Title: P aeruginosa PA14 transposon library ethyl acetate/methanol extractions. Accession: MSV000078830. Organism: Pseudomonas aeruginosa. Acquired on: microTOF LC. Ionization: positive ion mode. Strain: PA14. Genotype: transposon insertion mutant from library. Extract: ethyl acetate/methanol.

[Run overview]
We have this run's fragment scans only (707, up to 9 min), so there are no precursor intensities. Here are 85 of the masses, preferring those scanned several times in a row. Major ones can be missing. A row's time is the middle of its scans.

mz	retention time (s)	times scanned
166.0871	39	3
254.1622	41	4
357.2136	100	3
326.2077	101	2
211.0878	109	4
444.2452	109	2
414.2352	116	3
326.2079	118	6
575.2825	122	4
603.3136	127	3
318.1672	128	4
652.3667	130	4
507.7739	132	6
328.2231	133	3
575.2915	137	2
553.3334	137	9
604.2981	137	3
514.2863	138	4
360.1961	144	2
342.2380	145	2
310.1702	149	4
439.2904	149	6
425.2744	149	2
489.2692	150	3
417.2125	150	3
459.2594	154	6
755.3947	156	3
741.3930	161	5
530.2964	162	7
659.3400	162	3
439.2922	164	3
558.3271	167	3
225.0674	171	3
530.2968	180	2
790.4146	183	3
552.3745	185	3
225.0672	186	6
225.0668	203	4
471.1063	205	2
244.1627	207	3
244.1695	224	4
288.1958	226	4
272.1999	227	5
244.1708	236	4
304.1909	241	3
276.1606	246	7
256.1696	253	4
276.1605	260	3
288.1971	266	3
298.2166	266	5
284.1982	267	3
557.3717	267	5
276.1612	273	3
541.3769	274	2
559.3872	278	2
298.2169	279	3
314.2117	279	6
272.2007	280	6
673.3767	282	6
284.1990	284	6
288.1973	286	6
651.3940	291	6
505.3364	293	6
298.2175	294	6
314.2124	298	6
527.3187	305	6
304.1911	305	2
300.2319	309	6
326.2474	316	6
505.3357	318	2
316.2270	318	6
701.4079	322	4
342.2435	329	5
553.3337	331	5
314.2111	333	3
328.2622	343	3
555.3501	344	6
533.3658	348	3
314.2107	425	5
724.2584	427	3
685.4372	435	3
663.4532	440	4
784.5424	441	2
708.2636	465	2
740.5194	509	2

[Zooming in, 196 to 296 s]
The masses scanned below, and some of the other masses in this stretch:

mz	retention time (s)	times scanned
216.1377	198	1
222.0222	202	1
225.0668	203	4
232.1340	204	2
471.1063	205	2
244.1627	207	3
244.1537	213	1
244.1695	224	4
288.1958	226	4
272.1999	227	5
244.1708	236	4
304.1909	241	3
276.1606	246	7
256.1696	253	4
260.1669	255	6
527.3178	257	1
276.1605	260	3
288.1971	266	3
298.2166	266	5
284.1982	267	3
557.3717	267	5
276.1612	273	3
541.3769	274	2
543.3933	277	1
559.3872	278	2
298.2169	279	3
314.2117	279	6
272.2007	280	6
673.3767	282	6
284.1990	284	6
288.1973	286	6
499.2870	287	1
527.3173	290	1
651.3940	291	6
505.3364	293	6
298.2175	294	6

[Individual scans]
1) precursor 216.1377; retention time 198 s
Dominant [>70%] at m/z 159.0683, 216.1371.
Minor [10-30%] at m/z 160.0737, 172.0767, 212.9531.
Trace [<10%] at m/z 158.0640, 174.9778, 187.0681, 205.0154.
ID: Tentatively Pseudane V, CCCCCc1cc(=O)c2ccccc2[nH]1 (C14H17NO, [M+H]+).
Fragment ions: m/z 172.0767 C11H10NO+ loss of C3H8 | m/z 216.1371 precursor
Candidates for C14H17NO [M+H]+, with the chance of each: Pseudane V, CCCCCc1cc(=O)c2ccccc2[nH]1: 53% | 2-isopentylquinoline-4-one, CC(C)CCc1cc(=O)c2ccccc2[nH]1: 10% | other: 37%

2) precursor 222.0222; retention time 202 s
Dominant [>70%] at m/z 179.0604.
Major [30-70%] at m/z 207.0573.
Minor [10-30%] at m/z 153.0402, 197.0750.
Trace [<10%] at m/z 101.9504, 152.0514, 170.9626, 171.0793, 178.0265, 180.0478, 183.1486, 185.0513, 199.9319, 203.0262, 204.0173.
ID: Reads as calcium adduct ion (CaC9H11N2Cl+).

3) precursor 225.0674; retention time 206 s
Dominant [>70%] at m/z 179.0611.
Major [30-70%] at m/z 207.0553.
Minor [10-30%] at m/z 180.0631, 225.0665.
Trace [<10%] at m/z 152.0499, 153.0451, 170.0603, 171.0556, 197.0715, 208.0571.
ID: phenazine-1-carboxylic acid, O=C(O)c1cccc2nc3ccccc3nc12; C13H8N2O2, [M+H]+. No standard was run.
Fragment ions: m/z 152.0499 C11H6N+ loss of C2H3NO2 | m/z 171.0556 C10H7N2O+ loss of C3H2O | m/z 179.0611 C12H7N2+ loss of CH2O2 | m/z 197.0715 C12H9N2O+ loss of CO | m/z 207.0553 C13H7N2O+ loss of H2O | m/z 225.0665 precursor
Candidates for C13H8N2O2 [M+H]+, with the chance of each: phenazine-1-carboxylic acid, O=C(O)c1cccc2nc3ccccc3nc12: 95% | other: 5%

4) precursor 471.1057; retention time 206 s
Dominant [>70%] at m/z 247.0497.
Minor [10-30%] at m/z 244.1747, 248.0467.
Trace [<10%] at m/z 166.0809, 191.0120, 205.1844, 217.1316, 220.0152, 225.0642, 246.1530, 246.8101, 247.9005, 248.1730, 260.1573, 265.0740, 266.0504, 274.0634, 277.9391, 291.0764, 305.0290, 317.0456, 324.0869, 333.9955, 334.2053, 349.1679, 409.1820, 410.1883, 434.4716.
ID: Elutes with scan 3, and the two masses fit one molecule, C13H8N2O2, as [M+H]+ there and [2M+Na]+ here. The ion is then C26H16N4NaO4+.
Fragment ions: m/z 266.0504 C12H9N3NaO3+

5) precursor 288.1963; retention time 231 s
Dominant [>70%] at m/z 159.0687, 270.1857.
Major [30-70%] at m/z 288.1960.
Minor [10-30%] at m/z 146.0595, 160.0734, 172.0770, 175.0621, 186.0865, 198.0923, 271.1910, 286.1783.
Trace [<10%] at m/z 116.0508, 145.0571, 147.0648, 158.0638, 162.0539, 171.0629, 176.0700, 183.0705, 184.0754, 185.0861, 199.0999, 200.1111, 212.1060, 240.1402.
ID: Ion formula probably C18H26NO2+. A better scan would help confirm this.
Fragment ions: m/z 116.0508 C8H6N+ | m/z 146.0595 C9H8NO+ | m/z 162.0539 C9H8NO2+ | m/z 172.0770 C11H10NO+ | m/z 240.1402 C16H18NO+ | m/z 270.1857 C18H24NO+ loss of H2O | m/z 288.1960 precursor

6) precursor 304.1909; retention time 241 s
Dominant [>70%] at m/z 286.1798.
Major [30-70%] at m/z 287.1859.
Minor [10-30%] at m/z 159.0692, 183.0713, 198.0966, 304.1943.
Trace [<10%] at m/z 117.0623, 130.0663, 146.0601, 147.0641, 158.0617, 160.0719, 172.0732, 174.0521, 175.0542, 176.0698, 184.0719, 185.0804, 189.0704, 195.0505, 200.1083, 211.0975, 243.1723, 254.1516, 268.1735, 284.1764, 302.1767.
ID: Ion formula probably C18H26NO3+.
Fragment ions: m/z 130.0663 C9H8N+ | m/z 158.0617 C10H8NO+ | m/z 176.0698 C10H10NO2+ | m/z 243.1723 C17H23O+ loss of CH3NO2 | m/z 286.1798 C18H24NO2+ loss of H2O | m/z 304.1943 precursor

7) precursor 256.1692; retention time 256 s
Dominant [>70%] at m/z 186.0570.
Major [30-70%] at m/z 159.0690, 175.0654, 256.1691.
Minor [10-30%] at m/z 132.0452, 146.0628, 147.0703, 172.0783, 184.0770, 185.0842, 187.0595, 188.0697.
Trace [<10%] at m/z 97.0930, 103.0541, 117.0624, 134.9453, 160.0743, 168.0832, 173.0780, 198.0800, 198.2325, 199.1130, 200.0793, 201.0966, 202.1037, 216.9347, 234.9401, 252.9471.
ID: Reads as calcium adduct ion (CaC13H28O2+). May be an in-source fragment.

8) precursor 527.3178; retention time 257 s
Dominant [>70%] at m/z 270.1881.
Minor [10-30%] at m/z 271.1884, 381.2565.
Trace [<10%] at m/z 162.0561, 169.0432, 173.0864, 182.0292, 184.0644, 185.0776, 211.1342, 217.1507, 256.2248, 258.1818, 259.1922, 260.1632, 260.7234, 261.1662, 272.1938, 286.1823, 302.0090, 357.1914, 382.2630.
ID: Ion formula probably C26H48NaO9+. A better scan would help confirm this. Much of the strong signal is not assigned to this ion.

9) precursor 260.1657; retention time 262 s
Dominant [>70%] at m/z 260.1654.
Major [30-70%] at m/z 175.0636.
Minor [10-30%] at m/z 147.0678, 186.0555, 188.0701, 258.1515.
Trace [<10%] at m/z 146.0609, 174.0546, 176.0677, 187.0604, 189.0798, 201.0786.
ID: Ion C16H22NO2+, likely [M+H]+ of C16H21NO2; structure open.
Fragment ions: m/z 146.0609 C9H8NO+ | m/z 174.0546 C10H8NO2+ loss of C6H14 | m/z 188.0701 C11H10NO2+ loss of C5H12 | m/z 260.1654 precursor
Candidates for C16H21NO2 [M+H]+, with the chance of each: 2-heptyl-3-hydroxy-4(1H)-Quinolone, CCCCCCCc1nc2ccccc2c(O)c1O: 39% | other: 61%

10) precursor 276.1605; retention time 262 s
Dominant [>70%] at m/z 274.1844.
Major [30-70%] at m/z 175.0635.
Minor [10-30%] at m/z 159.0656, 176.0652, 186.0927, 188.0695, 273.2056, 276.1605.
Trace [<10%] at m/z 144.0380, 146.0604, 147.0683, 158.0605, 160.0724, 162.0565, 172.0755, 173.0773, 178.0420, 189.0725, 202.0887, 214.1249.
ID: Ion formula probably C16H22NO3+. A better scan would help confirm this. Much of the strong signal is not assigned to this ion.

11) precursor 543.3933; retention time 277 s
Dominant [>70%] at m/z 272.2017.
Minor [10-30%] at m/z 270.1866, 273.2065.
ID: Ion formula probably C36H51N2O2+.
Fragment ions: m/z 270.1866 C18H24NO+ | m/z 272.2017 C18H26NO+

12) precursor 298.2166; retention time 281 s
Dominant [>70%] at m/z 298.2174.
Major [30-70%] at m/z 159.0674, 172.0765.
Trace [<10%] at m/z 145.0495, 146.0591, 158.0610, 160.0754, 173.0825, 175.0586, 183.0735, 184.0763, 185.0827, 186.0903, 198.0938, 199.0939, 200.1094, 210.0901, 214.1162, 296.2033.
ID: Tentatively CCCCCCCCC=CCc1cc(=O)c2ccccc2[nH]1 or a related isomer (C20H27NO, [M+H]+).
Fragment ions: m/z 158.0610 C10H8NO+ | m/z 160.0754 C10H10NO+ | m/z 172.0765 C11H10NO+ | m/z 184.0763 C12H10NO+ | m/z 186.0903 C12H12NO+ | m/z 298.2174 precursor

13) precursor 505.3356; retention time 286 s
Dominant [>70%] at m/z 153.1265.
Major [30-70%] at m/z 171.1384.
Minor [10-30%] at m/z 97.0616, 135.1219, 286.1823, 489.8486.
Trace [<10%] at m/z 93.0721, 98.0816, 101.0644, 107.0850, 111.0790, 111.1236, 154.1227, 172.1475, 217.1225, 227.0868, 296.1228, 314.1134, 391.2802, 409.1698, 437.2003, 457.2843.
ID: Tentatively Rha-C10-C10, CCCCCCCC(CC(=O)O)OC(=O)CC(CCCCCCC)OC1OC(C)C(O)C(O)C1O or a related isomer (C26H48O9, [M+H]+).
Fragment ions: m/z 107.0850 C8H11+ | m/z 111.0790 C7H11O+ | m/z 153.1265 C10H17O+ | m/z 171.1384 C10H19O2+ | m/z 217.1225 C14H17O2+ | m/z 391.2802 C24H39O4+ | m/z 457.2843 C24H41O8+

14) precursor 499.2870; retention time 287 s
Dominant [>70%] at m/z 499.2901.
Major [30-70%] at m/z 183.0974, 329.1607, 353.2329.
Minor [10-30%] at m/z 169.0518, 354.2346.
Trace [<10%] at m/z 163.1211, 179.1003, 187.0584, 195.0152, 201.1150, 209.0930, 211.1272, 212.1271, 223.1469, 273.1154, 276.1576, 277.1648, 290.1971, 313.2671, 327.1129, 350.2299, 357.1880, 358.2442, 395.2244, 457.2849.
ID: Tentatively CCCCCCCC(CC(=O)O)OC(=O)CC(CCCCC)OC1OC(C)C(O)C(O)C1O or a related isomer (C24H44O9, [M+Na]+).
Fragment ions: m/z 183.0974 C8H16NaO3+ | m/z 195.0152 C5H7O8+ | m/z 273.1154 C9H21O9+ | m/z 277.1648 C13H25O6+ | m/z 395.2244 C18H35O9+ | m/z 457.2849 C24H41O8+ | m/z 499.2901 precursor
Candidates for C24H44O9 [M+Na]+, with the chance of each: CCCCCCCC(CC(=O)O)OC(=O)CC(CCCCC)OC1OC(C)C(O)C(O)C1O: 14% | CCCCCCCC(CC(=O)OC(CCCCC)CC(=O)O)OC1OC(C)C(O)C(O)C1O (in silico): 5% | other: 81%

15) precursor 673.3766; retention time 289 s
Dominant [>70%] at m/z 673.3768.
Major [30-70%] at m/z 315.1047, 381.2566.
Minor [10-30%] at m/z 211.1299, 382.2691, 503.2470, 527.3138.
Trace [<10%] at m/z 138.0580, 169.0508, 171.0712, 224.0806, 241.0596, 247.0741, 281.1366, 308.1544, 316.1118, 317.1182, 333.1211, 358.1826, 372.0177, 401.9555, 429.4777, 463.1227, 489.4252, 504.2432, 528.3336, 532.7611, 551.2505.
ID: Tentatively Rha-Rha-C10-C10, CCCCCCCC(CC(=O)O)OC(=O)CC(CCCCCCC)OC1OC(C)C(O)C(O)C1OC1OC(C)C(O)C(O)C1O or a related isomer (C32H58O13, [M+Na]+).
Fragment ions: m/z 169.0508 C8H9O4+ | m/z 211.1299 C10H20NaO3+ | m/z 381.2566 C20H38NaO5+ | m/z 527.3138 C26H48NaO9+ | m/z 673.3768 precursor

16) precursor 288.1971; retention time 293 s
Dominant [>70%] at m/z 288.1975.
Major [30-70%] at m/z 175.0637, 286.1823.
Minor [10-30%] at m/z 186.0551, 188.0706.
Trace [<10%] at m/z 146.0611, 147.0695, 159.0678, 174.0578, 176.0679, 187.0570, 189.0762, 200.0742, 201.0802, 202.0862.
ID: Ion formula C18H26NO2+; adduct and structure open.

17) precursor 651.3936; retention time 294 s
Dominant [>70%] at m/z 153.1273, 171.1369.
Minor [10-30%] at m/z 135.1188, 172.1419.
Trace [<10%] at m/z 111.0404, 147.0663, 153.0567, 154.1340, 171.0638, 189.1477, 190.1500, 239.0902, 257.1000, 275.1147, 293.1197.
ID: Tentatively Rha-Rha-C10-C10, CCCCCCCC(CC(=O)O)OC(=O)CC(CCCCCCC)OC1OC(C)C(O)C(O)C1OC1OC(C)C(O)C(O)C1O or a related isomer (C32H58O13, [M+H]+).
Fragment ions: m/z 153.1273 C10H17O+ | m/z 171.0638 C8H11O4+ | m/z 171.1369 C10H19O2+ | m/z 189.1477 C10H21O3+ | m/z 239.0902 C12H15O5+ | m/z 275.1147 C12H19O7+

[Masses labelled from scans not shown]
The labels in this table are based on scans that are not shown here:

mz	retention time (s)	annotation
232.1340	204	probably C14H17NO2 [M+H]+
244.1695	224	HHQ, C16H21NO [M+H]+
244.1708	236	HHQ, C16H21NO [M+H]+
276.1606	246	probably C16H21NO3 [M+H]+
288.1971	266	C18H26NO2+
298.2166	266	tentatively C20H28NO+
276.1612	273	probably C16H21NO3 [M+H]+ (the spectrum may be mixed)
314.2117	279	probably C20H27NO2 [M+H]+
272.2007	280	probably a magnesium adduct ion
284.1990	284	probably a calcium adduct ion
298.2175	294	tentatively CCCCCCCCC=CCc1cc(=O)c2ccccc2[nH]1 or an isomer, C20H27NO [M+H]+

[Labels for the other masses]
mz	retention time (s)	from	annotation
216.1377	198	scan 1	tentatively Pseudane V, C14H17NO [M+H]+
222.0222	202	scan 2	probably a calcium adduct ion
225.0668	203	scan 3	phenazine-1-carboxylic acid, C13H8N2O2 [M+H]+
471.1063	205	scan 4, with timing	probably [2M+Na]+ of the molecule that gives 225.0668 (phenazine-1-carboxylic acid)
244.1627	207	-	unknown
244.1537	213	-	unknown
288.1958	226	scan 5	tentatively C18H26NO2+
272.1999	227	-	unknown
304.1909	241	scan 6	tentatively C18H26NO3+
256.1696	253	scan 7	probably a calcium adduct ion
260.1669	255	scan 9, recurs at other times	probably C16H21NO2 [M+H]+ (perhaps background, or a peak's tail)
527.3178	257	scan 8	tentatively C26H48NaO9+ (the spectrum may be mixed)
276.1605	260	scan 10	tentatively C16H22NO3+ (the spectrum may be mixed)
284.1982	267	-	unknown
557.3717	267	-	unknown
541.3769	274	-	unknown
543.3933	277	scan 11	tentatively C36H51N2O2+
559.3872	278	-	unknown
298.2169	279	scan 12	tentatively CCCCCCCCC=CCc1cc(=O)c2ccccc2[nH]1 or an isomer, C20H27NO [M+H]+
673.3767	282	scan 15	tentatively Rha-Rha-C10-C10 or an isomer, C32H58O13 [M+Na]+
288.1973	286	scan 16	probably C18H26NO2+
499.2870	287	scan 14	tentatively CCCCCCCC(CC(=O)O)OC(=O)CC(CCCCC)OC1OC(C)C(O)C(O)C1O or an isomer, C24H44O9 [M+Na]+
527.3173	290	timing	probably [M+Na]+ of the molecule that gives 505.3364 (tentatively Rha-C10-C10 or an isomer)
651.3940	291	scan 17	tentatively Rha-Rha-C10-C10 or an isomer, C32H58O13 [M+H]+
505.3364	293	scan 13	tentatively Rha-C10-C10 or an isomer, C26H48O9 [M+H]+

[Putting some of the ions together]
- At 203 s, 2 masses probably come from one molecule, phenazine-1-carboxylic acid (C13H8N2O2): 225.0668 [M+H]+ and 471.1063 [2M+Na]+.
- At 293 s, 2 masses probably come from one molecule, tentatively Rha-C10-C10 or an isomer (C26H48O9): 505.3364 [M+H]+ and 527.3173 [M+Na]+.